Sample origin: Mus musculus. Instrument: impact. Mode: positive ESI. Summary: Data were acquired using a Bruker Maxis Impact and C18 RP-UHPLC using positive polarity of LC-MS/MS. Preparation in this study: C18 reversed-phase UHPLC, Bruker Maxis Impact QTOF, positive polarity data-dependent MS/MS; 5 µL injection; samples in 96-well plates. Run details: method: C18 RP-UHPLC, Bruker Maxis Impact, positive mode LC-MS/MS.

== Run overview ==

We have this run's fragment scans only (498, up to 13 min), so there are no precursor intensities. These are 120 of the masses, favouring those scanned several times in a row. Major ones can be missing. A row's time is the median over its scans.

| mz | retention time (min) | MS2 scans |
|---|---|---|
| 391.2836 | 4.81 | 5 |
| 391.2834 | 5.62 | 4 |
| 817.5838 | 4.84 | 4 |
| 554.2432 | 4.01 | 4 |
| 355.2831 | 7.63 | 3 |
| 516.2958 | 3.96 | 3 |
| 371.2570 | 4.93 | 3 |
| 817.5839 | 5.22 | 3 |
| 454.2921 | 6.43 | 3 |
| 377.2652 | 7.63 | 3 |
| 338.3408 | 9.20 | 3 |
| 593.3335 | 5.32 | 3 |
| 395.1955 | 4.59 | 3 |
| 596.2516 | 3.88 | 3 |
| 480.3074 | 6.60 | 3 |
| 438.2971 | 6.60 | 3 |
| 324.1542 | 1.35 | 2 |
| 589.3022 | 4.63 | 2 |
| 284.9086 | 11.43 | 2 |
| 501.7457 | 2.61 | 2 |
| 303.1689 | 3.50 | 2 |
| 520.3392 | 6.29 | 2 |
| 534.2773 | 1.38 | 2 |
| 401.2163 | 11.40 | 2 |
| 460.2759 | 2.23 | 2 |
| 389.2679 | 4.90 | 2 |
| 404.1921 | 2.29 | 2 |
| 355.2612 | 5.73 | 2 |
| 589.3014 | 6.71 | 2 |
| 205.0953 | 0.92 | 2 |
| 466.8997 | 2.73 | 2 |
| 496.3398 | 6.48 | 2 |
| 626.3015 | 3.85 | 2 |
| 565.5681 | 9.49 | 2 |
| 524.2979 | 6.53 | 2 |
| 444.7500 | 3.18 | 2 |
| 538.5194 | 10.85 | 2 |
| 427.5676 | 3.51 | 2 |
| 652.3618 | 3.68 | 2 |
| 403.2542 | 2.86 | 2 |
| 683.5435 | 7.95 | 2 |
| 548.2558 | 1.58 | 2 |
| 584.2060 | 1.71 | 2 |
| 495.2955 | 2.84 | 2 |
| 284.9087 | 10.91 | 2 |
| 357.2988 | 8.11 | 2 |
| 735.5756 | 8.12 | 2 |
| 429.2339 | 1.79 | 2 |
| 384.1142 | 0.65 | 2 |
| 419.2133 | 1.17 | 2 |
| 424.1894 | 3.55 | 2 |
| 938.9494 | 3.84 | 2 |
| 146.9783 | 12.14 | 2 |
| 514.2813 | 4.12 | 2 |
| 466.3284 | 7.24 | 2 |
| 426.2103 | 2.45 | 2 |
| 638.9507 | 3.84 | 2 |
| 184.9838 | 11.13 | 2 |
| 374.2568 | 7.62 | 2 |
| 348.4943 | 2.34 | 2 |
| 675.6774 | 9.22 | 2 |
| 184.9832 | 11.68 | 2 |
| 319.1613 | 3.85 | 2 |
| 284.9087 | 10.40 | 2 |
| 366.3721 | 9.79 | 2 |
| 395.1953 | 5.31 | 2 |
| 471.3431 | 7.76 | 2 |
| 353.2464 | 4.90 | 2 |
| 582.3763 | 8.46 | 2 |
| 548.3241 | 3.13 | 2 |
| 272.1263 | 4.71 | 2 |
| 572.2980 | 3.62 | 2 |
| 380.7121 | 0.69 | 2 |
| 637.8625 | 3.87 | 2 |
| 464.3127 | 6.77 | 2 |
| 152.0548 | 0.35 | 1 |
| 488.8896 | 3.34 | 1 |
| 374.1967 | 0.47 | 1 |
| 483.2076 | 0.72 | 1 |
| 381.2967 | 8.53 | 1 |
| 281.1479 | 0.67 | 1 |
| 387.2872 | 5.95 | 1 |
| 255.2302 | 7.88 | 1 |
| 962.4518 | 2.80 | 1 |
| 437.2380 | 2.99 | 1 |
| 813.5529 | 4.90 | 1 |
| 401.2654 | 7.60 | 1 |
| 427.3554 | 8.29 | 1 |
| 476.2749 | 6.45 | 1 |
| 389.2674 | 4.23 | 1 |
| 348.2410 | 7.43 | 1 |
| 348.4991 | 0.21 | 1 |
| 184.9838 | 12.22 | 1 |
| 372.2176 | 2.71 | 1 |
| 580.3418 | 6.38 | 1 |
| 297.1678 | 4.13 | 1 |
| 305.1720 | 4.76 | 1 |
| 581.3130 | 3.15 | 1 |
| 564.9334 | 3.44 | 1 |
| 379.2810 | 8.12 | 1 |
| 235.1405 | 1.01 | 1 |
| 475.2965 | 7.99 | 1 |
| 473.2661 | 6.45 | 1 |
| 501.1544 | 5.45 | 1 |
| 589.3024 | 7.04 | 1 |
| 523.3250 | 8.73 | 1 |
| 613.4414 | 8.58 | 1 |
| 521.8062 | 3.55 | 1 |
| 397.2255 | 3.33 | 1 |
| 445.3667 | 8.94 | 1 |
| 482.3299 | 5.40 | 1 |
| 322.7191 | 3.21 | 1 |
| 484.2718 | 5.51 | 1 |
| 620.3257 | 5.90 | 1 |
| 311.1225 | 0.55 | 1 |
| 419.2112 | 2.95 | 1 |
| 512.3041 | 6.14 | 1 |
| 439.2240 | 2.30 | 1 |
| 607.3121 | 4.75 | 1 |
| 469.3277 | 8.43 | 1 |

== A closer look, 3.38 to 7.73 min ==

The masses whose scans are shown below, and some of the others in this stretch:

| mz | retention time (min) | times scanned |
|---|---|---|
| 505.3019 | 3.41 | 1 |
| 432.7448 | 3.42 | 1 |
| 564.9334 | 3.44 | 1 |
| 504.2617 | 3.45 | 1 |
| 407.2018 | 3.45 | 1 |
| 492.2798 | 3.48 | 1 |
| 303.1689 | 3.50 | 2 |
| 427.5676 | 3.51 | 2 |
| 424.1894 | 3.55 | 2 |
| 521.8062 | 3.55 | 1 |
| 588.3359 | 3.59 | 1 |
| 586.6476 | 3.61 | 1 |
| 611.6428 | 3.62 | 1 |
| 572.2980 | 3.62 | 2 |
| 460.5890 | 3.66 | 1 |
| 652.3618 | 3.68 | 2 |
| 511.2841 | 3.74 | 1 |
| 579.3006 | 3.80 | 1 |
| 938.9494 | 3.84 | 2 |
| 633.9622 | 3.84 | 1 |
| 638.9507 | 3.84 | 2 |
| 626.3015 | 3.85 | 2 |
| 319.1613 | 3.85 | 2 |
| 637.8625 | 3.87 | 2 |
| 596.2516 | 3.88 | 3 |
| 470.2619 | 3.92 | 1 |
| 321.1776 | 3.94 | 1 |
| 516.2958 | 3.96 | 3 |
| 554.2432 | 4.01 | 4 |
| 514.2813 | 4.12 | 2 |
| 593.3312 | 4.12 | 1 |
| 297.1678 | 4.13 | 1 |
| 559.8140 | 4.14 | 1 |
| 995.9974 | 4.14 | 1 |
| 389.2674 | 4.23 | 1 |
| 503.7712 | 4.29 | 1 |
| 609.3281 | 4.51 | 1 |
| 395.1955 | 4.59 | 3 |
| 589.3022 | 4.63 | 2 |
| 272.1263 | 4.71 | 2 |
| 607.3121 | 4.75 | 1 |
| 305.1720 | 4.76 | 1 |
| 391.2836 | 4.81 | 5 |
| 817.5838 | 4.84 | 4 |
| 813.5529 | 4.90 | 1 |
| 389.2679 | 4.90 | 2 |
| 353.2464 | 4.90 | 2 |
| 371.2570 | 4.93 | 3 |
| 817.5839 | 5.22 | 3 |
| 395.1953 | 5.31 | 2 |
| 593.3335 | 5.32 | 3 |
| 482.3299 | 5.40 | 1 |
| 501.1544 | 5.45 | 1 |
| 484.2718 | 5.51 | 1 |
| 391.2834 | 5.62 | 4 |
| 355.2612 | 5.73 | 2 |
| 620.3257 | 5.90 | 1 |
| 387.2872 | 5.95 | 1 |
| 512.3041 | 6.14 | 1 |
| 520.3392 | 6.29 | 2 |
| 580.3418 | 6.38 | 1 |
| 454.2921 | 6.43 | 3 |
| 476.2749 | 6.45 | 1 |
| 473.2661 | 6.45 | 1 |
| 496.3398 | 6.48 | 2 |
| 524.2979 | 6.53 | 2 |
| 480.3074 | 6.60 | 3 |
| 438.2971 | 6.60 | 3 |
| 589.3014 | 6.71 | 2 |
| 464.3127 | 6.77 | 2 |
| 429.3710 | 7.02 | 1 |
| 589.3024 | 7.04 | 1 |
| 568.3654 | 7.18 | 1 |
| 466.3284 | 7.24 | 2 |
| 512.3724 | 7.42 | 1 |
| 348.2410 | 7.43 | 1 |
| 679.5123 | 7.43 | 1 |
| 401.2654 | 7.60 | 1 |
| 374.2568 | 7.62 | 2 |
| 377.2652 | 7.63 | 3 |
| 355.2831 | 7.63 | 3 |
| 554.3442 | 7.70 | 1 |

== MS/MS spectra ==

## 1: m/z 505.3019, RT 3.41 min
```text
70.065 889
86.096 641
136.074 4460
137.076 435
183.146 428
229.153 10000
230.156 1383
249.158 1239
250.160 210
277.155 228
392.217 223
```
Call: Tentatively CCC(C)C(NC(=O)C1CCCN1C(=O)C(NC(=O)C(N)Cc1ccc(O)cc1)C(C)CC)C(=O)O or a related isomer (C26H40N4O6, [M+H]+). Confidence 0.53.
Peak formulas, by exact mass: m/z 249.158 C14H21N2O2+ | m/z 229.153 C11H21N2O3+ | m/z 183.146 C10H19N2O+ | m/z 136.074 C8H10NO+ | m/z 86.096 C5H12N+ | m/z 70.065 C4H8N+

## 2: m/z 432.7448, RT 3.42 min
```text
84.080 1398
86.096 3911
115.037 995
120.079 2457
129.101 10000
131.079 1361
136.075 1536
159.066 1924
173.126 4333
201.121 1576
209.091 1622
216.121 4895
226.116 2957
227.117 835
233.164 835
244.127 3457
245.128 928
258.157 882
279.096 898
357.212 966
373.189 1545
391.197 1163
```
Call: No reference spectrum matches. Formula: undetermined. By mass alone: 131.079 C5H11N2O2+, 115.037 C5H7O3+, 86.096 C5H12N+, 84.080 C5H10N+. Possible markers: 86.096 (leucine or isoleucine immonium).

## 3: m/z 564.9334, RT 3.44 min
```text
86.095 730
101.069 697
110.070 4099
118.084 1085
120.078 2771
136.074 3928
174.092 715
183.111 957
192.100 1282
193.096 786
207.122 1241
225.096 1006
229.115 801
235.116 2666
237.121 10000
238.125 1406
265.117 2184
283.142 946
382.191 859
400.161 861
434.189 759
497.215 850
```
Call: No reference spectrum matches. Formula: undetermined. By mass alone: 101.069 C4H9N2O+, 86.095 C5H12N+.

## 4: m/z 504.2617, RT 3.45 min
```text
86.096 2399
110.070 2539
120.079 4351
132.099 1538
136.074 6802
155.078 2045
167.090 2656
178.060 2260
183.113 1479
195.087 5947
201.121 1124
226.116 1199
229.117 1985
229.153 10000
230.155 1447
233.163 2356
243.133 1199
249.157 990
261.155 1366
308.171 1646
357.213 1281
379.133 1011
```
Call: Best ion formula, uncertain: C24H42NO8S+. The call may need more than this one scan. Confidence 0.55.
Peak formulas, by exact mass: m/z 167.090 C6H15O5+

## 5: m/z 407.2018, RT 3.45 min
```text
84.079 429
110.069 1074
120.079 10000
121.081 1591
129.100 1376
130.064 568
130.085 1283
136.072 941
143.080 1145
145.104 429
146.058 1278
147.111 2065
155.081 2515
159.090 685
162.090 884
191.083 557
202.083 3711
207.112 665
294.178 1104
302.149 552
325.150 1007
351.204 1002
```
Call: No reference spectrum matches. Formula: undetermined. By mass alone: 147.111 C6H15N2O2+, 130.064 C9H8N+, 120.079 C8H10N+. Possible markers: 120.079 (phenylalanine immonium).

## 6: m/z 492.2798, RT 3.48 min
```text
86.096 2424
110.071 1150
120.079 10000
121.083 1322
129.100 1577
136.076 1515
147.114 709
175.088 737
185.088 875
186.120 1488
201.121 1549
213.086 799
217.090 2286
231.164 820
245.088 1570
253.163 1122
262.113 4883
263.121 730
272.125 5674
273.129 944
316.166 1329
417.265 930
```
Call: Ion C24H38N5O6+, likely [M+H]+ of C24H37N5O6; structure open. Confidence 0.89.
Peak formulas, by exact mass: m/z 316.166 C22H22NO+ | m/z 272.125 C16H18NO3+ | m/z 263.121 C10H19N2O6+ | m/z 262.113 C8H16N5O5+ | m/z 217.090 C7H13N4O4+ | m/z 213.086 C9H13N2O4+ | m/z 201.121 C9H17N2O3+ | m/z 120.079 C8H10N+ | m/z 110.071 C5H8N3+ | m/z 86.096 C5H12N+
Candidates for C24H37N5O6 [M+H]+, with the chance of each: CCC(C)C(NC(=O)C(NC(=O)C(CC(N)=O)NC(=O)C(N)Cc1ccccc1)C(C)C)C(=O)O (in silico) (0.09) | CC(C)CC(NC(=O)C(NC(=O)C(CC(N)=O)NC(=O)C(N)Cc1ccccc1)C(C)C)C(=O)O (in silico) (0.07) | something else (0.84)

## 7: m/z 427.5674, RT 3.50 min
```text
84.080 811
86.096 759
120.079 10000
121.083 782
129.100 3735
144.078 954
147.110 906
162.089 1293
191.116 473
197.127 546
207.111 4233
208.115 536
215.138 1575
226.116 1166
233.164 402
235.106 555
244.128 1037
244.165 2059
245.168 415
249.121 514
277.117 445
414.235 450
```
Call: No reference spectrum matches. Formula: undetermined. By mass alone: 147.110 C6H15N2O2+, 120.079 C8H10N+, 86.096 C5H12N+, 84.080 C5H10N+. Possible markers: 120.079 (phenylalanine immonium).

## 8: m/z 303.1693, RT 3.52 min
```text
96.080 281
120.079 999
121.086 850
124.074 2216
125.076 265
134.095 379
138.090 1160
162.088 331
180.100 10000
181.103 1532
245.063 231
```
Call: Best ion formula, uncertain: C17H23N2O3+. Confidence 0.53.
Peak formulas, by exact mass: m/z 180.100 C10H14NO2+ | m/z 138.090 C8H12NO+ | m/z 124.074 C7H10NO+ | m/z 120.079 C8H10N+

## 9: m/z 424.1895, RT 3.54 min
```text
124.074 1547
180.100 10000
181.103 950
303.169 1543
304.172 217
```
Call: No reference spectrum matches. Candidate ion formulas, none certain: C20H30N3O5S+, score 0.14.

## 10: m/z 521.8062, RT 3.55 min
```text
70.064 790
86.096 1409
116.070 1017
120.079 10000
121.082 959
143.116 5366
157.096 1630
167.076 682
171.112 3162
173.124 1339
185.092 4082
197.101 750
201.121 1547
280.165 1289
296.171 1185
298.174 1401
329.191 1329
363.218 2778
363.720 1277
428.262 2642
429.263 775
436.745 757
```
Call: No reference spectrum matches. Formula: undetermined. By mass alone: 116.070 C5H10NO2+, 86.096 C5H12N+, 70.064 C4H8N+.

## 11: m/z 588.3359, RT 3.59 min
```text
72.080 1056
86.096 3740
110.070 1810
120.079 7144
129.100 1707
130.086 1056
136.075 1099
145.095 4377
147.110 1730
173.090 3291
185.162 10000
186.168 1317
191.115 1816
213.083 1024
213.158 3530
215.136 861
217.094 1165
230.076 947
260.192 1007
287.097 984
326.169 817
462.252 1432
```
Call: Best ion formula, uncertain: C30H46N5O7+. This ion alone may not settle the call. Confidence 0.62.
Peak formulas, by exact mass: m/z 462.252 C24H36N3O6+ | m/z 287.097 C10H15N4O6+ | m/z 217.094 C12H13N2O2+ | m/z 215.136 C10H19N2O3+ | m/z 213.158 C11H21N2O2+ | m/z 191.115 C11H15N2O+ | m/z 185.162 C10H21N2O+ | m/z 173.090 C7H13N2O3+ | m/z 145.095 C6H13N2O2+ | m/z 136.075 C8H10NO+ | m/z 130.086 C6H12NO2+ | m/z 129.100 C6H13N2O+ | m/z 120.079 C8H10N+ | m/z 110.070 C5H8N3+ | m/z 86.096 C5H12N+ | m/z 72.080 C4H10N+

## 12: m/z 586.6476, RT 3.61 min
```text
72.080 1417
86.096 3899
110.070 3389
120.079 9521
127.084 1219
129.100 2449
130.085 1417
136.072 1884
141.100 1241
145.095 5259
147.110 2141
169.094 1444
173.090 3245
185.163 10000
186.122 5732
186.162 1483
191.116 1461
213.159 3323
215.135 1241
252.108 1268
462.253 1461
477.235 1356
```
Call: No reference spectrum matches. Formula: undetermined. By mass alone: 147.110 C6H15N2O2+, 145.095 C6H13N2O2+, 86.096 C5H12N+, 72.080 C4H10N+. Possible markers: 86.096 (leucine or isoleucine immonium).

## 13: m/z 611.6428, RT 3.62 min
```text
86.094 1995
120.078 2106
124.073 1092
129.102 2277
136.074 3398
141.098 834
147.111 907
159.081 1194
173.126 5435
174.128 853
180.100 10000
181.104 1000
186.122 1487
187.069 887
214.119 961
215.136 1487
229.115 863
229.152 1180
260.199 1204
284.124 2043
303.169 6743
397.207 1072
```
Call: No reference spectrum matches. Candidate ion formulas, none certain: C39H83N2O2+, score 0.19. By mass alone: 147.111 C6H15N2O2+, 86.094 C5H12N+. Possible markers: 86.094 (leucine or isoleucine immonium).

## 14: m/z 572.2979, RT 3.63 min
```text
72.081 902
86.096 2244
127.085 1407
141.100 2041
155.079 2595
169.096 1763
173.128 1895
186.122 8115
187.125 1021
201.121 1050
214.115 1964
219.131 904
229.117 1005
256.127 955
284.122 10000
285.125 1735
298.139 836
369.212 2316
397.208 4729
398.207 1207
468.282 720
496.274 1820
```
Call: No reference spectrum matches. Formula: undetermined. By mass alone: 86.096 C5H12N+, 72.081 C4H10N+. Possible markers: 86.096 (leucine or isoleucine immonium).

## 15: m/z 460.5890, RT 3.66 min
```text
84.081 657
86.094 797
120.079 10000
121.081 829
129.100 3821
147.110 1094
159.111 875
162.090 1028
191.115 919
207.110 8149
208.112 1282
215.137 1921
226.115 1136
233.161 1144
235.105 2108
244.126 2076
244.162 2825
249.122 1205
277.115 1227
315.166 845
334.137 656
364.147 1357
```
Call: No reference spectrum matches. Formula: undetermined. By mass alone: 147.110 C6H15N2O2+, 84.081 C5H10N+.

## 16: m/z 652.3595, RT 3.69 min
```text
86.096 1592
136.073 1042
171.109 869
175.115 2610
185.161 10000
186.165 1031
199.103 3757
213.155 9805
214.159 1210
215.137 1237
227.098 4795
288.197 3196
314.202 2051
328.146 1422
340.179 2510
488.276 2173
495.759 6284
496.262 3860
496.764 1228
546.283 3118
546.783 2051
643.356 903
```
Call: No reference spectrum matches. Formula: undetermined. By mass alone: 86.096 C5H12N+. Possible markers: 86.096 (leucine or isoleucine immonium).

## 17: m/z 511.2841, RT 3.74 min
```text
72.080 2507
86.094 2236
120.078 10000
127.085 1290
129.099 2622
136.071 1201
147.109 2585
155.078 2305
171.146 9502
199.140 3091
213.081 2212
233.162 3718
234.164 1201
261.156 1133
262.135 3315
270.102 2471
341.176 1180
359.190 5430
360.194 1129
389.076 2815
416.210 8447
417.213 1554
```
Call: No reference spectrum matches. Formula: undetermined. By mass alone: 86.094 C5H12N+, 72.080 C4H10N+. Possible markers: 86.094 (leucine or isoleucine immonium).

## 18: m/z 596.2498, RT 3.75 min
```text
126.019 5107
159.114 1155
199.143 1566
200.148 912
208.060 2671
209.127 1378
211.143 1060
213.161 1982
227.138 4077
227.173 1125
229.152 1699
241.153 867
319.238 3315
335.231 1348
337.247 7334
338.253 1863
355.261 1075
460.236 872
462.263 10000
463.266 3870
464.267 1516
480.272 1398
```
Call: Tentatively 3-Sulfocholyltaurine, CC(CCC(=O)NCCS(=O)(=O)O)C1CCC2C3C(O)CC4CC(OS(=O)(=O)O)CCC4(C)C3CC(O)C12C or a related isomer (C26H45NO10S2, [M+H]+). Confidence 0.52. Class: Steroids and steroid derivatives.
Peak formulas, by exact mass: m/z 480.272 C22H42NO10+ | m/z 460.236 C19H42NO7S2+ | m/z 338.253 C16H36NO6+ | m/z 337.247 C24H33O+ | m/z 335.231 C24H31O+ | m/z 319.238 C24H31+ | m/z 213.161 C16H21+ | m/z 208.060 C7H14NO4S+ | m/z 159.114 C12H15+
Candidates for C26H45NO10S2 [M+H]+, with the chance of each: 3-Sulfocholyltaurine, CC(CCC(=O)NCCS(=O)(=O)O)C1CCC2C3C(O)CC4CC(OS(=O)(=O)O)CCC4(C)C3CC(O)C12C (0.40) | CC(CCC(=O)NCCS(=O)(=O)O)C1CCC2C3C(OS(=O)(=O)O)CC4CC(O)CCC4(C)C3CC(O)C12C (0.13) | CC(CCC(=O)NCCS(=O)(=O)O)C1CCC2C3C(OS(=O)(=O)O)C(O)C4CC(O)CCC4(C)C3CCC12C (0.06) | something else (0.41)

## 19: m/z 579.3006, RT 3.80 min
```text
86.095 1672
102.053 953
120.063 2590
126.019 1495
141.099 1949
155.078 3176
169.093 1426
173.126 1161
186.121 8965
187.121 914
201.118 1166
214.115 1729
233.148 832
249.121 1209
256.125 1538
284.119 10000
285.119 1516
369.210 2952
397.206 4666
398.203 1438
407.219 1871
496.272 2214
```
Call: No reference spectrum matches. Formula: undetermined. By mass alone: 120.063 C4H10NO3+, 102.053 C4H8NO2+, 86.095 C5H12N+. Possible markers: 86.095 (leucine or isoleucine immonium).

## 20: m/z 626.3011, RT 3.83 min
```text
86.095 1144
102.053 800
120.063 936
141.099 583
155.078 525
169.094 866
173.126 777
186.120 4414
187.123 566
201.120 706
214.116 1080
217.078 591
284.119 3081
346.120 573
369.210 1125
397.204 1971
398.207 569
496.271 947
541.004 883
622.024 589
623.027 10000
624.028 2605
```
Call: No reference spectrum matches. Formula: undetermined. By mass alone: 120.063 C4H10NO3+, 102.053 C4H8NO2+, 86.095 C5H12N+.

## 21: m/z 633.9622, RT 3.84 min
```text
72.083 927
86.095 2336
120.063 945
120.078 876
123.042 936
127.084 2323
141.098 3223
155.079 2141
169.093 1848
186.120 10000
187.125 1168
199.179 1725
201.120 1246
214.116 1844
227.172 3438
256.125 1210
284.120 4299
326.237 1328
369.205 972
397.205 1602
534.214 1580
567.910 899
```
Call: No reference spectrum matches. Formula: undetermined. By mass alone: 120.063 C4H10NO3+, 86.095 C5H12N+. Possible markers: 86.095 (leucine or isoleucine immonium).

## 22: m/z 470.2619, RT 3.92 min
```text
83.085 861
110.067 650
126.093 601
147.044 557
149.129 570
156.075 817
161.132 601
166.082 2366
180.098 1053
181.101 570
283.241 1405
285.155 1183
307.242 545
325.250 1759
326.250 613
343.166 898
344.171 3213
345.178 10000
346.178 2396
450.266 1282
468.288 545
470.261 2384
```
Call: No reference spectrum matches. Formula: undetermined. By mass alone: 161.132 C12H17+, 83.085 C6H11+.

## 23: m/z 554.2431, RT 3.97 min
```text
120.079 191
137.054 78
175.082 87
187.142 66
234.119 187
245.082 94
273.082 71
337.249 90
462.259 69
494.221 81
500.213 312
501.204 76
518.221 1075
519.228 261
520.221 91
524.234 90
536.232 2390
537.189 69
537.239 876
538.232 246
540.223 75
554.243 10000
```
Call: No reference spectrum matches. Candidate ion formulas, none certain: C27H37N3NaO8+, score 0.15. Precursor loses H2O to 536.232, 2 H2O to 518.221.

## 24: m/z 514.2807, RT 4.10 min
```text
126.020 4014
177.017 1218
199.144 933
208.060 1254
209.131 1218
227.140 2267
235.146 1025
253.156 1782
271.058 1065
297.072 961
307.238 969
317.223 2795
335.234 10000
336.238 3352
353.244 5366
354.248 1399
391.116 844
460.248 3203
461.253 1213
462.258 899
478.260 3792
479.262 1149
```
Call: Tentatively 7-oxo-taurodeoxycholate, CC(CCC(=O)NCCS(=O)(=O)O)C1CCC2C3C(=O)CC4CC(O)CCC4(C)C3CC(O)C12C (C26H43NO7S, [M+H]+). Confidence 0.70. Class: Steroids and steroid derivatives.
Peak formulas, by exact mass: m/z 478.260 C26H40NO5S+ | m/z 460.248 C26H38NO4S+ | m/z 317.223 C24H29+ | m/z 307.238 C23H31+ | m/z 271.058 C15H11O5+ | m/z 253.156 C18H21O+ | m/z 235.146 C18H19+ | m/z 227.140 C16H19O+ | m/z 209.131 C16H17+ | m/z 208.060 C10H10NO4+ | m/z 177.017 C9H5O4+ | m/z 126.020 C2H8NO3S+
Candidates for C26H43NO7S [M+H]+, with the chance of each: 7-oxo-taurodeoxycholate, CC(CCC(=O)NCCS(=O)(=O)O)C1CCC2C3C(=O)CC4CC(O)CCC4(C)C3CC(O)C12C (0.70) | something else (0.30)

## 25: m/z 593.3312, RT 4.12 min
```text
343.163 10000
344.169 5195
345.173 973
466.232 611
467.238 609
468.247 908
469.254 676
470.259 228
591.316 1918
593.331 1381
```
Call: Ion C33H45N4O6+, likely [M+H]+ of C33H44N4O6; structure open. Confidence 0.87.
Peak formulas, by exact mass: m/z 593.331 C33H45N4O6+ precursor | m/z 469.254 C28H37O6+ | m/z 467.238 C28H35O6+
Candidates for C33H44N4O6 [M+H]+, with the chance of each: CCC1=C(C)C(=O)NC1CC1=NC(=Cc2[nH]c(CC3NC(=O)C(CC)C3C)c(C)c2CCC(=O)O)C(CCC(=O)O)=C1C (in silico) (0.12) | CCC=C(C)C(Cc1[nH]c(C=C2N=C(CC3NC(=O)C(C)=C3CC)C(C)=C2CCC(=O)O)c(CCC(=O)O)c1C)NC=O (0.04) | something else (0.84)

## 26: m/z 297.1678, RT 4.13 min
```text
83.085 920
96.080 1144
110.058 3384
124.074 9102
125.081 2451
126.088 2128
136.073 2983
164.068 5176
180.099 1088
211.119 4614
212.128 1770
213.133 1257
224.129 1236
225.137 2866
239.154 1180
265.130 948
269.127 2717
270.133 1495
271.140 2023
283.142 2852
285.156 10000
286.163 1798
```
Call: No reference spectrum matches. Formula: undetermined. By mass alone: 96.080 C6H10N+, 83.085 C6H11+.

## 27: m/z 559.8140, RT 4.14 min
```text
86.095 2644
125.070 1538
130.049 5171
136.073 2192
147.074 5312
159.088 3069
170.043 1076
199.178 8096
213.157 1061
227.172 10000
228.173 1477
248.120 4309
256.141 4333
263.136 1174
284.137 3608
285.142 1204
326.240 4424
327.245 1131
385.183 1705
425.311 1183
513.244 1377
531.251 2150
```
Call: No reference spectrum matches. Formula: undetermined. By mass alone: 147.074 C5H11N2O3+, 130.049 C5H8NO3+, 86.095 C5H12N+. Possible markers: 86.095 (leucine or isoleucine immonium).

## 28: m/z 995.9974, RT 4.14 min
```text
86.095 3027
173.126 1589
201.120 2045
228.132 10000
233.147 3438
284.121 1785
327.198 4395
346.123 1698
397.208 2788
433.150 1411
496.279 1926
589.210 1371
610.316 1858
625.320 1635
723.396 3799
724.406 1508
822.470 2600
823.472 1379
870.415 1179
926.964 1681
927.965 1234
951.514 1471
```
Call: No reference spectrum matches. Formula: undetermined. By mass alone: 86.095 C5H12N+. Possible markers: 86.095 (leucine or isoleucine immonium).

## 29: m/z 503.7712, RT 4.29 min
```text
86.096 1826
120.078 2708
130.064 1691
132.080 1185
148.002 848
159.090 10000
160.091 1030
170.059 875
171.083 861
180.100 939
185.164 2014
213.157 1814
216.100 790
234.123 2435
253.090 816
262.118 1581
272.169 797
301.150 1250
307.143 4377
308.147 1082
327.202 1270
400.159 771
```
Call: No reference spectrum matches. Formula: undetermined. By mass alone: 159.090 C10H11N2+, 132.080 C9H10N+, 130.064 C9H8N+, 86.096 C5H12N+. Possible markers: 159.090 (tryptophan immonium), 130.064 (indole methylene), 86.096 (leucine or isoleucine immonium).

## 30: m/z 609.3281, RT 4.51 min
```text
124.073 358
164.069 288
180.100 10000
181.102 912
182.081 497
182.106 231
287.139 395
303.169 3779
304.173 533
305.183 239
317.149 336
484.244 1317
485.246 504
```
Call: Ion C33H45N4O7+, likely [M+H]+ of C33H44N4O7; structure open. Confidence 0.86. Class: Tetrapyrroles and derivatives.
Peak formulas, by exact mass: m/z 484.244 C31H34NO4+ | m/z 182.081 C9H12NO3+ | m/z 180.100 C10H14NO2+

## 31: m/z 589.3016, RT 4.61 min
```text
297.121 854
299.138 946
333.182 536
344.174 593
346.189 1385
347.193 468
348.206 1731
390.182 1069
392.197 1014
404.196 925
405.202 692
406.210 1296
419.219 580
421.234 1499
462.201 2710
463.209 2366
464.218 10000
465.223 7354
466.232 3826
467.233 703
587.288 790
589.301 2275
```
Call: Ion C33H41N4O6+, likely [M+H]+ of C33H40N4O6; structure open. Confidence 0.84.
Peak formulas, by exact mass: m/z 589.301 C33H41N4O6+ precursor | m/z 465.223 C28H33O6+ | m/z 464.218 C31H30NO3+ | m/z 463.209 C28H31O6+ | m/z 419.219 C27H31O4+ | m/z 405.202 C26H29O4+ | m/z 392.197 C28H26NO+ | m/z 348.206 C22H26N3O+ | m/z 346.189 C22H24N3O+ | m/z 344.174 C22H22N3O+ | m/z 333.182 C23H25O2+ | m/z 297.121 C17H17N2O3+
Candidates for C33H40N4O6 [M+H]+, with the chance of each: CC=C1C(=CC2=NC(=Cc3[nH]c(CC4NC(=O)C(CC)=C4C)c(C)c3CCC(=O)O)C(CCC(=O)O)=C2C)NC(=O)C1C (in silico) (0.13) | something else (0.87)

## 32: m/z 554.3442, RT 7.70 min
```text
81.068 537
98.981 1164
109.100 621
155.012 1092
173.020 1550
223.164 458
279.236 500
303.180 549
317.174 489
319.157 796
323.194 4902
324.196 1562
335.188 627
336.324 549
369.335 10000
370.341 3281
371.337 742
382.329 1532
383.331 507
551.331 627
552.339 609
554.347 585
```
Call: Probably LPS 20:0, C26H52NO9P, as [M+H]+. Confidence 0.73.
Peak formulas, by exact mass: m/z 382.329 C23H44NO3+ | m/z 369.335 C23H45O3+ | m/z 336.324 C22H42NO+ | m/z 323.194 C15H32O5P+ | m/z 173.020 C3H10O6P+ | m/z 109.100 C8H13+ | m/z 81.068 C6H9+

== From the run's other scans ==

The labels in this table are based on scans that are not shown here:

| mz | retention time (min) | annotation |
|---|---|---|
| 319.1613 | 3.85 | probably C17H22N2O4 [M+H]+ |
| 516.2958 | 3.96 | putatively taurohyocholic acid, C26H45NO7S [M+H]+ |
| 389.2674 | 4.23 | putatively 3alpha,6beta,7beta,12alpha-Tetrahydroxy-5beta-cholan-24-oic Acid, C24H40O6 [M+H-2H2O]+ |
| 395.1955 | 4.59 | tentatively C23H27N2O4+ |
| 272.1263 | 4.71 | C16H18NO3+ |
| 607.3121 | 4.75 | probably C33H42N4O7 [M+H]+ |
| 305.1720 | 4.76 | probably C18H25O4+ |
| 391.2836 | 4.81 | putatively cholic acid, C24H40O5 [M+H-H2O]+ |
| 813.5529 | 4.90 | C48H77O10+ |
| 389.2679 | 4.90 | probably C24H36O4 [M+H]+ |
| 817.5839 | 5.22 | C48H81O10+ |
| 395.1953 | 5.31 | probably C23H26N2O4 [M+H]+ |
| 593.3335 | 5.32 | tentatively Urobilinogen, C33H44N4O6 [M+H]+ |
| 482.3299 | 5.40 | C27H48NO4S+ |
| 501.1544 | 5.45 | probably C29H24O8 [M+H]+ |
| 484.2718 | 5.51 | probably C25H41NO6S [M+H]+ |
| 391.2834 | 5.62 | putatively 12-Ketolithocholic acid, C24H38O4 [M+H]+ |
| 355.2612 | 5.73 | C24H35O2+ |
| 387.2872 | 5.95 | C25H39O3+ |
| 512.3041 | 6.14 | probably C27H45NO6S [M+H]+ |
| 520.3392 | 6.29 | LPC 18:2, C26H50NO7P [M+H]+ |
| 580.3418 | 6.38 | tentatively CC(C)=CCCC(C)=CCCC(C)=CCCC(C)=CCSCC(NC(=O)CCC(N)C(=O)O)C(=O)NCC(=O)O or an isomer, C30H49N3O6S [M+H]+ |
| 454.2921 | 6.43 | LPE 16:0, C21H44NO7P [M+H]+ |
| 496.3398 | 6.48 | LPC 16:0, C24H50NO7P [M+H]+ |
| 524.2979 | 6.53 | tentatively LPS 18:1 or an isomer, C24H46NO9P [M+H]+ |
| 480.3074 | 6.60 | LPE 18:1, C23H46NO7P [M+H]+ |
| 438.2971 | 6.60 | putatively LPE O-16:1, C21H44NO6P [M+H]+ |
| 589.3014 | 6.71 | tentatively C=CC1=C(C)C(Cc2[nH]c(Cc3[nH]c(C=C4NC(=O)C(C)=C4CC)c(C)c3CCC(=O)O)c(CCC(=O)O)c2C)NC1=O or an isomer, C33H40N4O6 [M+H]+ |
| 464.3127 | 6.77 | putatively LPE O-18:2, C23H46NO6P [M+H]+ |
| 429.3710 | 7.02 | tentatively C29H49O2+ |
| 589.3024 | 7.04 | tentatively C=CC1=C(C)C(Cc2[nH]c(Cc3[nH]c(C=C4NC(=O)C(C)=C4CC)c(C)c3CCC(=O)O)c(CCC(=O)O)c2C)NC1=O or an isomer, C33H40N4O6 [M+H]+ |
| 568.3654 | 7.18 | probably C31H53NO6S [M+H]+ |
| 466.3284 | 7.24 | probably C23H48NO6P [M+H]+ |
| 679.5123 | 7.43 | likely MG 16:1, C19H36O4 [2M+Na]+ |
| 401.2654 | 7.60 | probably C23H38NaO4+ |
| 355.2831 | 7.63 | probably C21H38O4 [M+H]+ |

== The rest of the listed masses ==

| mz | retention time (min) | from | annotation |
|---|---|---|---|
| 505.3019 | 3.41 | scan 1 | tentatively CCC(C)C(NC(=O)C1CCCN1C(=O)C(NC(=O)C(N)Cc1ccc(O)cc1)C(C)CC)C(=O)O or an isomer, C26H40N4O6 [M+H]+ |
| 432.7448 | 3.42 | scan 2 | not assigned |
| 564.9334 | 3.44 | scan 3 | not assigned |
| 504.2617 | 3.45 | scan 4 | tentatively C24H42NO8S+ |
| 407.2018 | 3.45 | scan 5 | not assigned |
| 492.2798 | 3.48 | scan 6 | probably C24H37N5O6 [M+H]+ |
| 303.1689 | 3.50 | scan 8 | tentatively C17H23N2O3+ |
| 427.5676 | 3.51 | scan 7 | not assigned |
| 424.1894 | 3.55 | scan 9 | not assigned |
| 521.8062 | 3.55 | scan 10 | not assigned |
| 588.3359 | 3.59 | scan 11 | tentatively C30H46N5O7+ |
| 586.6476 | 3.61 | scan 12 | not assigned |
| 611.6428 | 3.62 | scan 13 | not assigned |
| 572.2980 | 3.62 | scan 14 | not assigned |
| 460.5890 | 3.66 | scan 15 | not assigned |
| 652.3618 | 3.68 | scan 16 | not assigned |
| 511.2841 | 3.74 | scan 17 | not assigned |
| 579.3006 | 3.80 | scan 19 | not assigned |
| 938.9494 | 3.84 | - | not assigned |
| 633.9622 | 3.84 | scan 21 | not assigned |
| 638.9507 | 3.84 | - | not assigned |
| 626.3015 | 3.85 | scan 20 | not assigned |
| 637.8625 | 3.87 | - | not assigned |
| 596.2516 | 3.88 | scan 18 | tentatively 3-Sulfocholyltaurine or an isomer, C26H45NO10S2 [M+H]+ |
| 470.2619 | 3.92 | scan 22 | not assigned |
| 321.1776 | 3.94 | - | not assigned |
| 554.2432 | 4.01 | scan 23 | not assigned |
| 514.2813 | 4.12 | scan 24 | tentatively 7-oxo-taurodeoxycholate, C26H43NO7S [M+H]+ |
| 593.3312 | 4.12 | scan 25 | probably C33H44N4O6 [M+H]+ |
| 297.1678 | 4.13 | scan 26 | not assigned |
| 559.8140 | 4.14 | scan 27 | not assigned |
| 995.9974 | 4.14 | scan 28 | not assigned |
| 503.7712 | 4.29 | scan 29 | not assigned |
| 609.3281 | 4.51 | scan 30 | probably C33H44N4O7 [M+H]+ |
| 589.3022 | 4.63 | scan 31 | probably C33H40N4O6 [M+H]+ |
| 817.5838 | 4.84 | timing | probably [2M+H]+ of the molecule that gives 391.2836 (putatively cholic acid) |
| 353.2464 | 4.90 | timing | probably [M+H-2H2O]+ of the molecule that gives 389.2679 (C24H36O4) |
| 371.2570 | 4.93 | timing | probably [M+H-H2O]+ of the molecule that gives 389.2679 (C24H36O4) |
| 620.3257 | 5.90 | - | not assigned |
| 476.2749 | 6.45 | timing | probably [M+Na]+ of the molecule that gives 454.2921 (LPE 16:0) |
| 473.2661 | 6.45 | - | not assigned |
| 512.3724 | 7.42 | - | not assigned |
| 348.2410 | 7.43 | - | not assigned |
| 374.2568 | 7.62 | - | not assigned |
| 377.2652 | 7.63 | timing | probably [M+Na]+ of the molecule that gives 355.2831 (C21H38O4) |
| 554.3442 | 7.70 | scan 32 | likely LPS 20:0, C26H52NO9P [M+H]+ |

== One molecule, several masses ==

- At 4.81 min, 2 masses probably come from one molecule, putatively cholic acid (C24H40O5): 391.2836 [M+H-H2O]+ and 817.5838 [2M+H]+.
- At 4.90 min, 3 masses probably come from one molecule, C24H36O4: 389.2679 [M+H]+, 371.2570 [M+H-H2O]+ and 353.2464 [M+H-2H2O]+.
- At 6.43 min, 2 masses probably come from one molecule, LPE 16:0 (C21H44NO7P): 454.2921 [M+H]+ and 476.2749 [M+Na]+.
- At 7.63 min, 2 masses probably come from one molecule, C21H38O4: 355.2831 [M+H]+ and 377.2652 [M+Na]+.